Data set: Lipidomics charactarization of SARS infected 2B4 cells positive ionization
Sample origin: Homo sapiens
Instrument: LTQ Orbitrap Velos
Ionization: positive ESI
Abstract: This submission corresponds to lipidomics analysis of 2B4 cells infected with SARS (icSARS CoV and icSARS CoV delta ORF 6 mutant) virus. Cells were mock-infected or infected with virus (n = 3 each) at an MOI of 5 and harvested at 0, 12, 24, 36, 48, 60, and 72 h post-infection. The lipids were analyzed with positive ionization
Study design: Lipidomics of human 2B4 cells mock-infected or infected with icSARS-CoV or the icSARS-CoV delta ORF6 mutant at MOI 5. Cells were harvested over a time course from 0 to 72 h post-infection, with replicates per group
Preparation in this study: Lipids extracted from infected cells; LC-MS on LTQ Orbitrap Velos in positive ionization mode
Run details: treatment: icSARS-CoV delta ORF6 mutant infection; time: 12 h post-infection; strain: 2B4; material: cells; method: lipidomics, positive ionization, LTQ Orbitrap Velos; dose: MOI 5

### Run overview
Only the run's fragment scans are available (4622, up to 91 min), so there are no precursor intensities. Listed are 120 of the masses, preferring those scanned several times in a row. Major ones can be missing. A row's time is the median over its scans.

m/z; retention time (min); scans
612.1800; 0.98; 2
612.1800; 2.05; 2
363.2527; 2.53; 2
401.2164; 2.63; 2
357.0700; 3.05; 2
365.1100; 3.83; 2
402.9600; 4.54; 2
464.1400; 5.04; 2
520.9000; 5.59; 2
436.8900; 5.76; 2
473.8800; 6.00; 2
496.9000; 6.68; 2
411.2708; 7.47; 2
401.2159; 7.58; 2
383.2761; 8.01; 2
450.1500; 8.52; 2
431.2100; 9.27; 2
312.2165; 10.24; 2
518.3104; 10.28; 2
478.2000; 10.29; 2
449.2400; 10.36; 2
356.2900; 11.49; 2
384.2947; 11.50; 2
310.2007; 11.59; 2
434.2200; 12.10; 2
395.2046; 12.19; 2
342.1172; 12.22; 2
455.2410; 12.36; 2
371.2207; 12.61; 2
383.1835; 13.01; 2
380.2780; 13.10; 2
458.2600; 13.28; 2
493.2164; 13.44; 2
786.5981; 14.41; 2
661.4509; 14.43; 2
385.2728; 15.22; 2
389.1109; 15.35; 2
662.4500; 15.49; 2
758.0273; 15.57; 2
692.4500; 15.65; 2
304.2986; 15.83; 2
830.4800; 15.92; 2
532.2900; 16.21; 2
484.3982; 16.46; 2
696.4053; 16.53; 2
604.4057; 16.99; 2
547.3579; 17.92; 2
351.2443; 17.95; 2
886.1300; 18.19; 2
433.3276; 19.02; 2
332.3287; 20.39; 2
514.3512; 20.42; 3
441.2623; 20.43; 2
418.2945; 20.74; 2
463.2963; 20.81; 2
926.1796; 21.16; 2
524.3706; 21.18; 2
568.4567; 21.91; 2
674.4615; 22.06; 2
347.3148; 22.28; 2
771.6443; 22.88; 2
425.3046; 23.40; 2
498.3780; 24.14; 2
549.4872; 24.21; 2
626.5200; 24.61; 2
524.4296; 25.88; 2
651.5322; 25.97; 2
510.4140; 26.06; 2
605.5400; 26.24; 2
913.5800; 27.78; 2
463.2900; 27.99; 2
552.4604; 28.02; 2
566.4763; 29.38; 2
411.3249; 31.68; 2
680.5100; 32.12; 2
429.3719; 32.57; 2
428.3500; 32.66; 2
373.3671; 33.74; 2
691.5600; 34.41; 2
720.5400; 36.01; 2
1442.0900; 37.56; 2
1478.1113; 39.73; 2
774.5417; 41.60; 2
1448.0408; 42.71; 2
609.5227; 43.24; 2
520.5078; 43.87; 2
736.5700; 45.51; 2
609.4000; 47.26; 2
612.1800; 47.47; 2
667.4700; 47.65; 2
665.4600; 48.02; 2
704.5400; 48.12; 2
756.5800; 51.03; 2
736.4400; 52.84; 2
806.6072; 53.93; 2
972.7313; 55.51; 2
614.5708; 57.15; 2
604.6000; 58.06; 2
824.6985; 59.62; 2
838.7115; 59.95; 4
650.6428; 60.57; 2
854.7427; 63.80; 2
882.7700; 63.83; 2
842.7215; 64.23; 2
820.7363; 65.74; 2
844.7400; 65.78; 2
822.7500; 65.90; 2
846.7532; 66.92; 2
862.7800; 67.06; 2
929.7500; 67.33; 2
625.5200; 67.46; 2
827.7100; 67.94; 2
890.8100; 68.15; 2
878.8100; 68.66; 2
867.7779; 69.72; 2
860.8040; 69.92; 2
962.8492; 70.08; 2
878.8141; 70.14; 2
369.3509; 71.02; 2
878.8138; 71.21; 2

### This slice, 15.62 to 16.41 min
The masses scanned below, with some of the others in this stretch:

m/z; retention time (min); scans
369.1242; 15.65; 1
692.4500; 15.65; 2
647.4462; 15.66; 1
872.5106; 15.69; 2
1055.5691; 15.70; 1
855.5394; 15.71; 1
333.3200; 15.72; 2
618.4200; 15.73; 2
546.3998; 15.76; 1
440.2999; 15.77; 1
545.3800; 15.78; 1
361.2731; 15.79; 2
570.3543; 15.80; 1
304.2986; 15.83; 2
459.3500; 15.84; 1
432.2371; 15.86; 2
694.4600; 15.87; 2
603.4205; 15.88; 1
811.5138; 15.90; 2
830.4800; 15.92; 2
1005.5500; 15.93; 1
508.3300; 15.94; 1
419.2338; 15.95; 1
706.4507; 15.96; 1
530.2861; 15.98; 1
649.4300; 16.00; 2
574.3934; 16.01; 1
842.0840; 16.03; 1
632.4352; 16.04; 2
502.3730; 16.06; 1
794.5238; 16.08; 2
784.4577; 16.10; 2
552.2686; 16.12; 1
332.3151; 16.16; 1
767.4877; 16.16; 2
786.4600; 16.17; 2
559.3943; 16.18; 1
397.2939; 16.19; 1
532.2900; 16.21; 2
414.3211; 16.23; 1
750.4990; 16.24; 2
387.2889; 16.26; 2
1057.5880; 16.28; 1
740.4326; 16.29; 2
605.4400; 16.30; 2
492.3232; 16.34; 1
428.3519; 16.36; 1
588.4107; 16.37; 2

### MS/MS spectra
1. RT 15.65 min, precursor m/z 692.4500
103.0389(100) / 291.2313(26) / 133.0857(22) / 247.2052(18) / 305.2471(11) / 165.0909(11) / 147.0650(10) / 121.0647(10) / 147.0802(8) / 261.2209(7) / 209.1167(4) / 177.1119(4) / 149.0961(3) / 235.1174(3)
By mass alone: 133.0857 C6H13O3+, 121.0647 C8H9O+, 103.0389 C4H7O3+. Commonly read as 133.0857 (polyethylene glycol unit), though other structures fit. Tentative formulas, best first: C42H62NO7+ 0.39; C35H67NO10P+ 0.21.

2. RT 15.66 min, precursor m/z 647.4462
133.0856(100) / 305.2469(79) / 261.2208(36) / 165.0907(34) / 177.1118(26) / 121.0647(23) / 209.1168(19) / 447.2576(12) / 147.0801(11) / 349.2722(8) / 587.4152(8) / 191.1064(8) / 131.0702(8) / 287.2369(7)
By mass alone: 131.0702 C6H11O3+, 121.0647 C8H9O+. Tentative formulas, best first: C33H63N2O10+ 0.15.

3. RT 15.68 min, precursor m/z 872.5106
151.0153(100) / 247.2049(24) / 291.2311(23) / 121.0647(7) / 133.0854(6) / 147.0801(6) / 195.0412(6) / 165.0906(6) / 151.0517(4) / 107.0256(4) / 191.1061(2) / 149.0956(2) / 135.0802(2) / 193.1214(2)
Best ion formula, uncertain: C48H74NO13+. A better scan would help confirm this. Some main peaks are unassigned, so the spectrum may be mixed.

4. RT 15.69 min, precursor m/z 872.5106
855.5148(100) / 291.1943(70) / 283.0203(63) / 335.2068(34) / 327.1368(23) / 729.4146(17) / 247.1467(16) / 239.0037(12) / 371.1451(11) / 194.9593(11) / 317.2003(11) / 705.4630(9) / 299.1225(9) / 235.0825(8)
Best ion formula, uncertain: C48H74NO13+. A better scan would help confirm this.
Fragment ions:
- 855.5148 = C48H73NO12+•
- 335.2068 = C16H31O7+
- 327.1368 = C23H19O2+
- 291.1943 = C18H27O3+
- 247.1467 = C19H19+
- 239.0037 = C6H7O10+

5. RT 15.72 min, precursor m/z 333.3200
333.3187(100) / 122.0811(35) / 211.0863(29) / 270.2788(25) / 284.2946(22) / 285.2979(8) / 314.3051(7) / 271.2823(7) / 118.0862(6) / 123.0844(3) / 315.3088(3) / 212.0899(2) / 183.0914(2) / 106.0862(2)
By mass alone: 122.0811 C4H12NO3+, 118.0862 C5H12NO2+, 106.0862 C4H12NO2+.

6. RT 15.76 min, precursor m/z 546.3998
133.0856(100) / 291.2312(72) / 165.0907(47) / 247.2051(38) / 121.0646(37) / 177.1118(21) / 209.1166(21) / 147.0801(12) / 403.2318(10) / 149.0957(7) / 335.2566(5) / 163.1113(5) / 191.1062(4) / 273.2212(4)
[M+NH4]+ of C29H52O8; a weak lead is CCCCCCCCCc1ccc(OCCOCCOCCOCCOCCOCCOCCO)cc1 or something close to it.
Fragment ions:
- 403.2318 = C20H35O8+
- 291.2312 = C19H31O2+
- 247.2051 = C17H27O+
- 209.1166 = C12H17O3+
- 191.1062 = C12H15O2+
- 165.0907 = C10H13O2+
- 163.1113 = C11H15O+
- 149.0957 = C10H13O+
- 147.0801 = C10H11O+
- 121.0646 = C8H9O+
Ranked candidates for C29H52O8 [M+NH4]+:
- CCCCCCCCCc1ccc(OCCOCCOCCOCCOCCOCCOCCO)cc1, p=0.17
- CCCCCCC(C)(C)c1ccc(OCCOCCOCCOCCOCCOCCOCCO)cc1, p=0.17
- not listed, p=0.66

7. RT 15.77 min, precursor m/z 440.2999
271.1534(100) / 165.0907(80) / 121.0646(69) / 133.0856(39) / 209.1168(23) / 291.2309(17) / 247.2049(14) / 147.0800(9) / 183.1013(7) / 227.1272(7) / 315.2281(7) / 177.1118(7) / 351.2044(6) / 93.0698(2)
Tentative formulas, best first: C24H42NO6+ 0.86. Under C24H42NO6+: fragment formulas: 291.2309 C19H31O2+, 271.1534 C14H23O5+, 247.2049 C17H27O+, 227.1272 C12H19O4+, 209.1168 C12H17O3+, 183.1013 C10H15O3+, 165.0907 C10H13O2+, 147.0800 C10H11O+, 121.0646 C8H9O+.

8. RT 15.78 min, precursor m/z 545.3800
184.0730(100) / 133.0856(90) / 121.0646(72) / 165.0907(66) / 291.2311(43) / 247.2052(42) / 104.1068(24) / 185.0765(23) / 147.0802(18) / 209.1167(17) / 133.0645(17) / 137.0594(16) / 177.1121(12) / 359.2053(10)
By mass alone: 133.0856 C6H13O3+, 121.0646 C8H9O+, 104.1068 C5H14NO+. Commonly read as 133.0856 (polyethylene glycol unit), 104.1068 (choline), though other structures fit.

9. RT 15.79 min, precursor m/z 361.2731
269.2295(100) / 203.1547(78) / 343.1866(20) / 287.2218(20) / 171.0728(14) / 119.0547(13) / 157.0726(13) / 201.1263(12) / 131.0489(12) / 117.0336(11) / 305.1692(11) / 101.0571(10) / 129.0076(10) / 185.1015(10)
Best ion formula, uncertain: C23H37O3+. Some main peaks are unassigned, so the spectrum may be mixed.

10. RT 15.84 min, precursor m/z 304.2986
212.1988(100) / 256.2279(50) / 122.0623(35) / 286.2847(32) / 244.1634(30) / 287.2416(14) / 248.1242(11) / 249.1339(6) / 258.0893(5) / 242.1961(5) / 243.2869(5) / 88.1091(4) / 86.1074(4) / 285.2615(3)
Ion formula C21H38N+; adduct and structure open. A better scan would help confirm this. Some main peaks are unassigned, so the spectrum may be mixed.

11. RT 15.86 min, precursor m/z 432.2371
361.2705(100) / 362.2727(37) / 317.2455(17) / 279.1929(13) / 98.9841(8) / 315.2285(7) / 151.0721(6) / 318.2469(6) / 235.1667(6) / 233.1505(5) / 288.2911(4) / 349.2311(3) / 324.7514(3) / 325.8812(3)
Best ion formula, uncertain: C24H34NO6+. A better scan would help confirm this.

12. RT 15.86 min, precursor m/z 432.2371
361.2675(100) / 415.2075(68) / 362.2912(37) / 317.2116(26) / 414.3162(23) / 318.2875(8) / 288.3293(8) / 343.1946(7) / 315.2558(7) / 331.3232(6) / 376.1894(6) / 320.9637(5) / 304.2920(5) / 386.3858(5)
Best ion formula, uncertain: C24H34NO6+. A better scan would help confirm this. Some main peaks are unassigned, so the spectrum may be mixed.

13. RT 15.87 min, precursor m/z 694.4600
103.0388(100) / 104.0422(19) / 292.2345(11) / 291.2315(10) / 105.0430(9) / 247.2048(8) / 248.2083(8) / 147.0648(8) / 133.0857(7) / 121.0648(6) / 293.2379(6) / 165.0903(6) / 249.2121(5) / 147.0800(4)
By mass alone: 133.0857 C6H13O3+, 121.0648 C8H9O+, 103.0388 C4H7O3+.

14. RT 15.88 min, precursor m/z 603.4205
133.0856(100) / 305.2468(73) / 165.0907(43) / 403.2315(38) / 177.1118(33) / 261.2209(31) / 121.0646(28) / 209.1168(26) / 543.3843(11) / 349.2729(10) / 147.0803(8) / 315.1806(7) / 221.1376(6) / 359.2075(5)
By mass alone: 133.0856 C6H13O3+, 121.0646 C8H9O+. Commonly read as 133.0856 (polyethylene glycol unit), though other structures fit.

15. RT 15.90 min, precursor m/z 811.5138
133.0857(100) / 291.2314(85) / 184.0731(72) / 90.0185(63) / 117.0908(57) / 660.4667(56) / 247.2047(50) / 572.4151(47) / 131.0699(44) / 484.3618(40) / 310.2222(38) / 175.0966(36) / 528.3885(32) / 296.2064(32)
By mass alone: 133.0857 C6H13O3+, 117.0908 C6H13O2+. Commonly read as 133.0857 (polyethylene glycol unit), though other structures fit.

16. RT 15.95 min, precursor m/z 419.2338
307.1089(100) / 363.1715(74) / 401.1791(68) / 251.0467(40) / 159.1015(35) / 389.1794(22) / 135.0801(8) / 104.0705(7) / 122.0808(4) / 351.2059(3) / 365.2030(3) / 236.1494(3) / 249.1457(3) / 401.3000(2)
C24H36O4P+; most likely C24H35O4P as [M+H]+. No structure assigned. Likely class: Organic phosphoric acids and derivatives.
Fragment ions:
- 363.1715 = C20H28O4P+
- 307.1089 = C16H20O4P+
- 251.0467 = C12H12O4P+
- 135.0801 = C9H11O+
Ranked candidates for C24H35O4P [M+H]+:
- CC(C)(C)c1ccc(OP(=O)(O)Oc2ccccc2C(C)(C)C)c(C(C)(C)C)c1, p=0.07
- CCCCOP(=O)(Oc1ccc(C(C)(C)C)cc1)Oc1ccc(C(C)(C)C)cc1 (in silico), p=0.06
- not listed, p=0.87

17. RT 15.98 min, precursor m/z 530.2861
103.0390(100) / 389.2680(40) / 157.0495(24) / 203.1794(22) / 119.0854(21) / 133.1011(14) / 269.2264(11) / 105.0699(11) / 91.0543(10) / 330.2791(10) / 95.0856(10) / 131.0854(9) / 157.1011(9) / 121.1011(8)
Ion formula C26H45NO8P+; adduct and structure open. Likely class: Glycerophospholipids.
Fragment ions:
- 389.2680 = C24H37O4+
- 330.2791 = C22H36NO+
- 269.2264 = C20H29+
- 203.1794 = C15H23+
- 157.1011 = C12H13+
- 157.0495 = C7H9O4+
- 133.1011 = C10H13+
- 131.0854 = C10H11+
- 121.1011 = C9H13+
- 119.0854 = C9H11+
- 105.0699 = C8H9+
- 103.0390 = C4H7O3+
- 95.0856 = C7H11+
- 91.0543 = C7H7+

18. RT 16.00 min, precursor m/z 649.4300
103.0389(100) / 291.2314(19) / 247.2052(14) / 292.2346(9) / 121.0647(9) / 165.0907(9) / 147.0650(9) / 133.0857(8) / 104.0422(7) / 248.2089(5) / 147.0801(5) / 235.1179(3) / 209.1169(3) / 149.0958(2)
By mass alone: 133.0857 C6H13O3+, 121.0647 C8H9O+, 103.0389 C4H7O3+.

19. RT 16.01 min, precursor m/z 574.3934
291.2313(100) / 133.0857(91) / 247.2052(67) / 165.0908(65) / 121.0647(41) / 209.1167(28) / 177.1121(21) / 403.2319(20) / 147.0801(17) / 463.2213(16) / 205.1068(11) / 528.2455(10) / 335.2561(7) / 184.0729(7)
[M+NH4]+ of C30H52O9; best candidate, uncertain: CCCCCCCCCc1ccc(OCCOCCOCCOCCOCCOCCOCCC(=O)O)cc1.
Fragment ions:
- 403.2319 = C20H35O8+
- 335.2561 = C21H35O3+
- 291.2313 = C19H31O2+
- 247.2052 = C17H27O+
- 209.1167 = C12H17O3+
- 205.1068 = C9H17O5+
- 177.1121 = C8H17O4+
- 165.0908 = C10H13O2+
- 147.0801 = C10H11O+
- 133.0857 = C6H13O3+
- 121.0647 = C8H9O+
Ranked candidates for C30H52O9 [M+NH4]+:
- CCCCCCCCCc1ccc(OCCOCCOCCOCCOCCOCCOCCC(=O)O)cc1, p=0.56
- CCCCCCCCCc1ccc(OCCOCCOCCOCCOCCOCCOCC(=O)OC)cc1, p=0.04
- not listed, p=0.40

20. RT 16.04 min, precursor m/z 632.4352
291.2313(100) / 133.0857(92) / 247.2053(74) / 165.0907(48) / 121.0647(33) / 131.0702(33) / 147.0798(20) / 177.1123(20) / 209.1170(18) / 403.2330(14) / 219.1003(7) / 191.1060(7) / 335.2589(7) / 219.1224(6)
C33H62NO10+; most likely C33H58O10 as [M+NH4]+. No structure assigned.
Fragment ions:
- 403.2330 = C20H35O8+
- 335.2589 = C21H35O3+
- 291.2313 = C19H31O2+
- 247.2053 = C17H27O+
- 219.1224 = C10H19O5+
- 219.1003 = C13H15O3+
- 209.1170 = C12H17O3+
- 191.1060 = C12H15O2+
- 177.1123 = C8H17O4+
- 165.0907 = C10H13O2+
- 147.0798 = C10H11O+
- 133.0857 = C6H13O3+
- 131.0702 = C6H11O3+
- 121.0647 = C8H9O+
Ranked candidates for C33H58O10 [M+NH4]+:
- CCCCCCCCCc1ccc(OCCOCCOCCOCCOCCOCCOCCOCCC(=O)OC)cc1, p=0.48
- CCCCCCCCCc1ccc(OCCOCCOCCOCCOCCOCCOCCOCCOCC=O)cc1, p=0.07
- CCCCCCCCCc1ccc(OCCOCCOCCOCCOCCOCCOCCOCCOC(C)=O)cc1, p=0.04
- not listed, p=0.41

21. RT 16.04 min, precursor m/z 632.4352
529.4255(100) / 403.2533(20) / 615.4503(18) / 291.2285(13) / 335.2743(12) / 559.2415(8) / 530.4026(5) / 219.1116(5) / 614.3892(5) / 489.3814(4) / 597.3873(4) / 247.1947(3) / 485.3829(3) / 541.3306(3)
Best ion formula, uncertain: C33H62NO10+. A better scan would help confirm this. Some main peaks are unassigned, so the spectrum may be mixed.

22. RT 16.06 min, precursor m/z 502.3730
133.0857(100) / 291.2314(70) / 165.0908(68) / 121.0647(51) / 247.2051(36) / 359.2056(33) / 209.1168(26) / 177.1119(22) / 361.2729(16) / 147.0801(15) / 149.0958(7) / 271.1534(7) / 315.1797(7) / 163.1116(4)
[M+NH4]+ of C27H48O7; a weak lead is CCCCCCCCCc1ccc(OCCOCCOCCOCCOCCOCCO)cc1 or something close to it. Likely class: Benzene and substituted derivatives.
Fragment ions:
- 359.2056 = C18H31O7+
- 315.1797 = C16H27O6+
- 271.1534 = C14H23O5+
- 247.2051 = C17H27O+
- 209.1168 = C12H17O3+
- 165.0908 = C10H13O2+
- 163.1116 = C11H15O+
- 149.0958 = C10H13O+
- 147.0801 = C10H11O+
- 121.0647 = C8H9O+
Ranked candidates for C27H48O7 [M+NH4]+:
- CCCCCCCCCc1ccc(OCCOCCOCCOCCOCCOCCO)cc1, p=0.37
- CCCCCCC(C)(C)c1ccc(OCCOCCOCCOCCOCCOCCO)cc1, p=0.29
- CCC(C)CCC(CC)c1ccc(OCCOCCOCCOCCOCCOCCO)cc1, p=0.04
- not listed, p=0.30

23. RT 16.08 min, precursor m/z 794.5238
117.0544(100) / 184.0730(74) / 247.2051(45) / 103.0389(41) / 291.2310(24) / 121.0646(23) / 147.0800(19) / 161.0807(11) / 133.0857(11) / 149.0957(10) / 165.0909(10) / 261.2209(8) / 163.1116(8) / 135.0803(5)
By mass alone: 163.1116 C11H15O+, 135.0803 C9H11O+, 133.0857 C6H13O3+, 121.0646 C8H9O+, 117.0544 C5H9O3+, 103.0389 C4H7O3+.

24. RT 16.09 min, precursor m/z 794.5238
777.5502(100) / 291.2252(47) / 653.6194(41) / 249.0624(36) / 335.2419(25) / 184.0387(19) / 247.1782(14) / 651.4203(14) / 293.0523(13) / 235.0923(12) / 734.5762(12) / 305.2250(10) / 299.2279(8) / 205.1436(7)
Ion formula C40H76NO14+; adduct and structure open. A better scan would help confirm this. Some main peaks are unassigned, so the spectrum may be mixed.

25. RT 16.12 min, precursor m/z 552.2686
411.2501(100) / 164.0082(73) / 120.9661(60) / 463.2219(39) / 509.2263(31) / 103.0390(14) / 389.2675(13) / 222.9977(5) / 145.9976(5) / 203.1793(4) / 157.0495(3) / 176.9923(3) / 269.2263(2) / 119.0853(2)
C26H44NNaO8P+; most likely C26H44NO8P as [M+Na]+. No structure assigned. Likely class: Glycerophospholipids.
Fragment ions:
- 509.2263 = C24H39NaO8P+
- 222.9977 = C4H9NaO7P+
- 164.0082 = C2H8NNaO4P+
- 145.9976 = C2H6NNaO3P+
- 103.0390 = C4H7O3+
Ranked candidates for C26H44NO8P [M+Na]+:
- CCCCCC=CCC=CCC=CCC=CCCCC(=O)OC(COC=O)COP(=O)(O)OCCN (in silico), p=0.14
- CCCCCC=CCC=CCC=CCC=CCCCC(=O)OCC(COP(=O)(O)OCCN)OC=O (in silico), p=0.06
- not listed, p=0.80

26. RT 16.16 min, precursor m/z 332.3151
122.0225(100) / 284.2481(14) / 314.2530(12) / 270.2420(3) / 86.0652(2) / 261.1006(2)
Ion formula C19H42NO3+; adduct and structure open. A better scan would help confirm this.

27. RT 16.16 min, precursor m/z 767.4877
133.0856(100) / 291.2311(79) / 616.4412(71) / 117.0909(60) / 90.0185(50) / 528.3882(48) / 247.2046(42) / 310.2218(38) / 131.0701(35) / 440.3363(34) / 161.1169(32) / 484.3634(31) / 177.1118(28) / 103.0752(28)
By mass alone: 161.1169 C8H17O3+, 133.0856 C6H13O3+, 131.0701 C6H11O3+, 117.0909 C6H13O2+, 103.0752 C5H11O2+. Commonly read as 133.0856 (polyethylene glycol unit), though other structures fit.

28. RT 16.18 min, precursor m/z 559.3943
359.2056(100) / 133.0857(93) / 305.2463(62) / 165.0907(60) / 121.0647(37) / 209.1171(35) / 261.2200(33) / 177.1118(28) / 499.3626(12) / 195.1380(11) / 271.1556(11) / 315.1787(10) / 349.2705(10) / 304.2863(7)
By mass alone: 133.0857 C6H13O3+, 121.0647 C8H9O+. Commonly read as 133.0857 (polyethylene glycol unit), though other structures fit. Tentative formulas, best first: C29H55N2O8+ 0.40.

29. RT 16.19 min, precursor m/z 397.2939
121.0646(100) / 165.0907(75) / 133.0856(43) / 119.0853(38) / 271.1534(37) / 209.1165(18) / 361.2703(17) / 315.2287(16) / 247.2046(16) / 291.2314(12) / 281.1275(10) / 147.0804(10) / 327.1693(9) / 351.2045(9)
C23H41O5+; most likely C23H40O5 as [M+H]+. No structure assigned.
Fragment ions:
- 291.2314 = C19H31O2+
- 271.1534 = C14H23O5+
- 247.2046 = C17H27O+
- 209.1165 = C12H17O3+
- 165.0907 = C10H13O2+
- 147.0804 = C10H11O+
- 121.0646 = C8H9O+
- 119.0853 = C9H11+
Ranked candidates for C23H40O5 [M+H]+:
- nonoxynol 4, CCCCCCCCCc1ccc(OCCOCCOCCOCCO)cc1, p=0.48
- CCCCCCC(C)(C)c1ccc(OCCOCCOCCOCCO)cc1, p=0.08
- not listed, p=0.44

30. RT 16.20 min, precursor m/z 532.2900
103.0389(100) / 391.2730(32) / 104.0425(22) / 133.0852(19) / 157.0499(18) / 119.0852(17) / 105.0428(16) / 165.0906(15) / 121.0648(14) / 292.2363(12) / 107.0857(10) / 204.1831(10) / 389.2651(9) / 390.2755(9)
Losses from the precursor: C2H8NO4P to 391.2730. By mass alone: 121.0648 C8H9O+, 119.0852 C9H11+, 107.0857 C8H11+, 103.0389 C4H7O3+.

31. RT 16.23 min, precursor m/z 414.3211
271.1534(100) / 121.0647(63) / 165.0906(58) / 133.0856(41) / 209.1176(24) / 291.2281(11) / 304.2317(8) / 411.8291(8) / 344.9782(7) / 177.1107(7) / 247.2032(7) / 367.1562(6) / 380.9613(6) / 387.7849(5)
Comes out with scan 29, and the two masses fit one molecule, C23H40O5, as [M+H]+ there and [M+NH4]+ here. The ion is then C23H44NO5+.
Fragment ions:
- 271.1534 = C14H23O5+
- 209.1176 = C12H17O3+
- 165.0906 = C10H13O2+
- 121.0647 = C8H9O+
Ranked candidates for C23H40O5 [M+NH4]+:
- CCCCCCC(C)(C)c1ccc(OCCOCCOCCOCCO)cc1, p=0.19
- not listed, p=0.81

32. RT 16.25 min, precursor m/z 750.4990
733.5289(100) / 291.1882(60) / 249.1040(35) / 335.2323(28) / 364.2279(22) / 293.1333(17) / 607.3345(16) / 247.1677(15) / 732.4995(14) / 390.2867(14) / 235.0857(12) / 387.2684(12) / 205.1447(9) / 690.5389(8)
Ion formula C38H72NO13+; adduct and structure open. A better scan would help confirm this. Some main peaks are unassigned, so the spectrum may be mixed.

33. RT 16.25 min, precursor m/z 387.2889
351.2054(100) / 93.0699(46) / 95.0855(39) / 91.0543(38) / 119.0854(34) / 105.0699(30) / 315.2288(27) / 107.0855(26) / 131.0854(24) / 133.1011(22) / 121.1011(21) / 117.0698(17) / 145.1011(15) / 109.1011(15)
Ion formula C25H39O3+; adduct and structure open.
Fragment ions:
- 145.1011 = C11H13+
- 133.1011 = C10H13+
- 131.0854 = C10H11+
- 121.1011 = C9H13+
- 119.0854 = C9H11+
- 117.0698 = C9H9+
- 109.1011 = C8H13+
- 107.0855 = C8H11+
- 105.0699 = C8H9+
- 95.0855 = C7H11+
- 93.0699 = C7H9+
- 91.0543 = C7H7+

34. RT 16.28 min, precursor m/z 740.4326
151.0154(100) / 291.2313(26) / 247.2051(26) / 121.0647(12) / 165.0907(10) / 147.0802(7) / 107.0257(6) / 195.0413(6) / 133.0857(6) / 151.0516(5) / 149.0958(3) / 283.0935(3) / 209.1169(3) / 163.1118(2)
By mass alone: 133.0857 C6H13O3+, 121.0647 C8H9O+. Tentative formulas, best first: C35H67NO13P+ 0.23; C40H63NNaO10+ 0.09.

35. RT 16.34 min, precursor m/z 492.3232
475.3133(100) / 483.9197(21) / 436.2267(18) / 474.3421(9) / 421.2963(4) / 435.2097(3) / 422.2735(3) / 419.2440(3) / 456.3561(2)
Best ion formula, uncertain: C28H47NO4P+. Another ion of the same compound would help confirm this. Some main peaks are unassigned, so the spectrum may be mixed.

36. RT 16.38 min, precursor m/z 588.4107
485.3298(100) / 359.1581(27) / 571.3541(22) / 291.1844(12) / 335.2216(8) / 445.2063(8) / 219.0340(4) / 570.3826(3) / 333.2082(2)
Best ion formula, uncertain: C31H58NO9+. A better scan would help confirm this.

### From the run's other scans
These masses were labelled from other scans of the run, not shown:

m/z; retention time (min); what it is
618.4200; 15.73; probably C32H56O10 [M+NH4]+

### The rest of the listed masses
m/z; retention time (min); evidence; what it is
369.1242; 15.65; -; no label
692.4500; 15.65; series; probably an ethoxylated polymer, in a series with steps of C2H4O
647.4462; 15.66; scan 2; no label
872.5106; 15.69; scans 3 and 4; tentatively C48H74NO13+ (the spectrum may be mixed)
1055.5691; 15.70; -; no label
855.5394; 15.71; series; probably an ethoxylated polymer, in a series with steps of C2H4O
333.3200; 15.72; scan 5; no label
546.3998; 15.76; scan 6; tentatively CCCCCCCCCc1ccc(OCCOCCOCCOCCOCCOCCOCCO)cc1 or an isomer, C29H52O8 [M+NH4]+, usually a lab contaminant
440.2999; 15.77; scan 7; no label
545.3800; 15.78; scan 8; no label
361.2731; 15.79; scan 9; tentatively C23H37O3+ (the spectrum may be mixed)
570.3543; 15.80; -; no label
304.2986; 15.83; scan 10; probably C21H38N+ (the spectrum may be mixed)
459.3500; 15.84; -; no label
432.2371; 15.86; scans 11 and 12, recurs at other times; tentatively C24H34NO6+ (perhaps background, or a peak's tail)
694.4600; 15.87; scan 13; no label
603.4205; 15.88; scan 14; no label
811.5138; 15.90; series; probably an ethoxylated polymer, in a series with steps of C2H4O
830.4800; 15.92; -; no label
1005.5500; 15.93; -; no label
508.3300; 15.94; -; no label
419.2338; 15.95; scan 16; probably C24H35O4P [M+H]+
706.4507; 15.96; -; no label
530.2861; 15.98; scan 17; C26H45NO8P+
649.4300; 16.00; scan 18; no label
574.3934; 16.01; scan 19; tentatively CCCCCCCCCc1ccc(OCCOCCOCCOCCOCCOCCOCCC(=O)O)cc1, C30H52O9 [M+NH4]+, usually a lab contaminant
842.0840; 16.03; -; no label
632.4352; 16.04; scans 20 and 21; probably C33H58O10 [M+NH4]+
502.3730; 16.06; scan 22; tentatively CCCCCCCCCc1ccc(OCCOCCOCCOCCOCCOCCO)cc1 or an isomer, C27H48O7 [M+NH4]+, usually a lab contaminant
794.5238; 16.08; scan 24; probably C40H76NO14+ (the spectrum may be mixed)
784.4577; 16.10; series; probably an ethoxylated polymer, in a series with steps of C2H4O
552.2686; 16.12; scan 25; probably C26H44NO8P [M+Na]+
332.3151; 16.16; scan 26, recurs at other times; probably C19H42NO3+ (perhaps background, or a peak's tail)
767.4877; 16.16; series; probably an ethoxylated polymer, in a series with steps of C2H4O
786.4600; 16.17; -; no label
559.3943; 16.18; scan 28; no label
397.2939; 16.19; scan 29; probably C23H40O5 [M+H]+
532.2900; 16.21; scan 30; no label
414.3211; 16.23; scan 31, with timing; probably [M+NH4]+ of the molecule that gives 397.2939 (C23H40O5)
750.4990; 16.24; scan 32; probably C38H72NO13+ (the spectrum may be mixed)
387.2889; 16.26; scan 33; C25H39O3+
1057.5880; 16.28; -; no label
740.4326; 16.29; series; probably an ethoxylated polymer, in a series with steps of C2H4O
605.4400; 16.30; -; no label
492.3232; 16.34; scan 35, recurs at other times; tentatively C28H47NO4P+ (the spectrum may be mixed) (perhaps background, or a peak's tail)
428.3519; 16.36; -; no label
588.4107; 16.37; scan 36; tentatively C31H58NO9+

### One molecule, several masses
- At 16.19 min, 2 masses probably come from one molecule, C23H40O5: 397.2939 [M+H]+ and 414.3211 [M+NH4]+.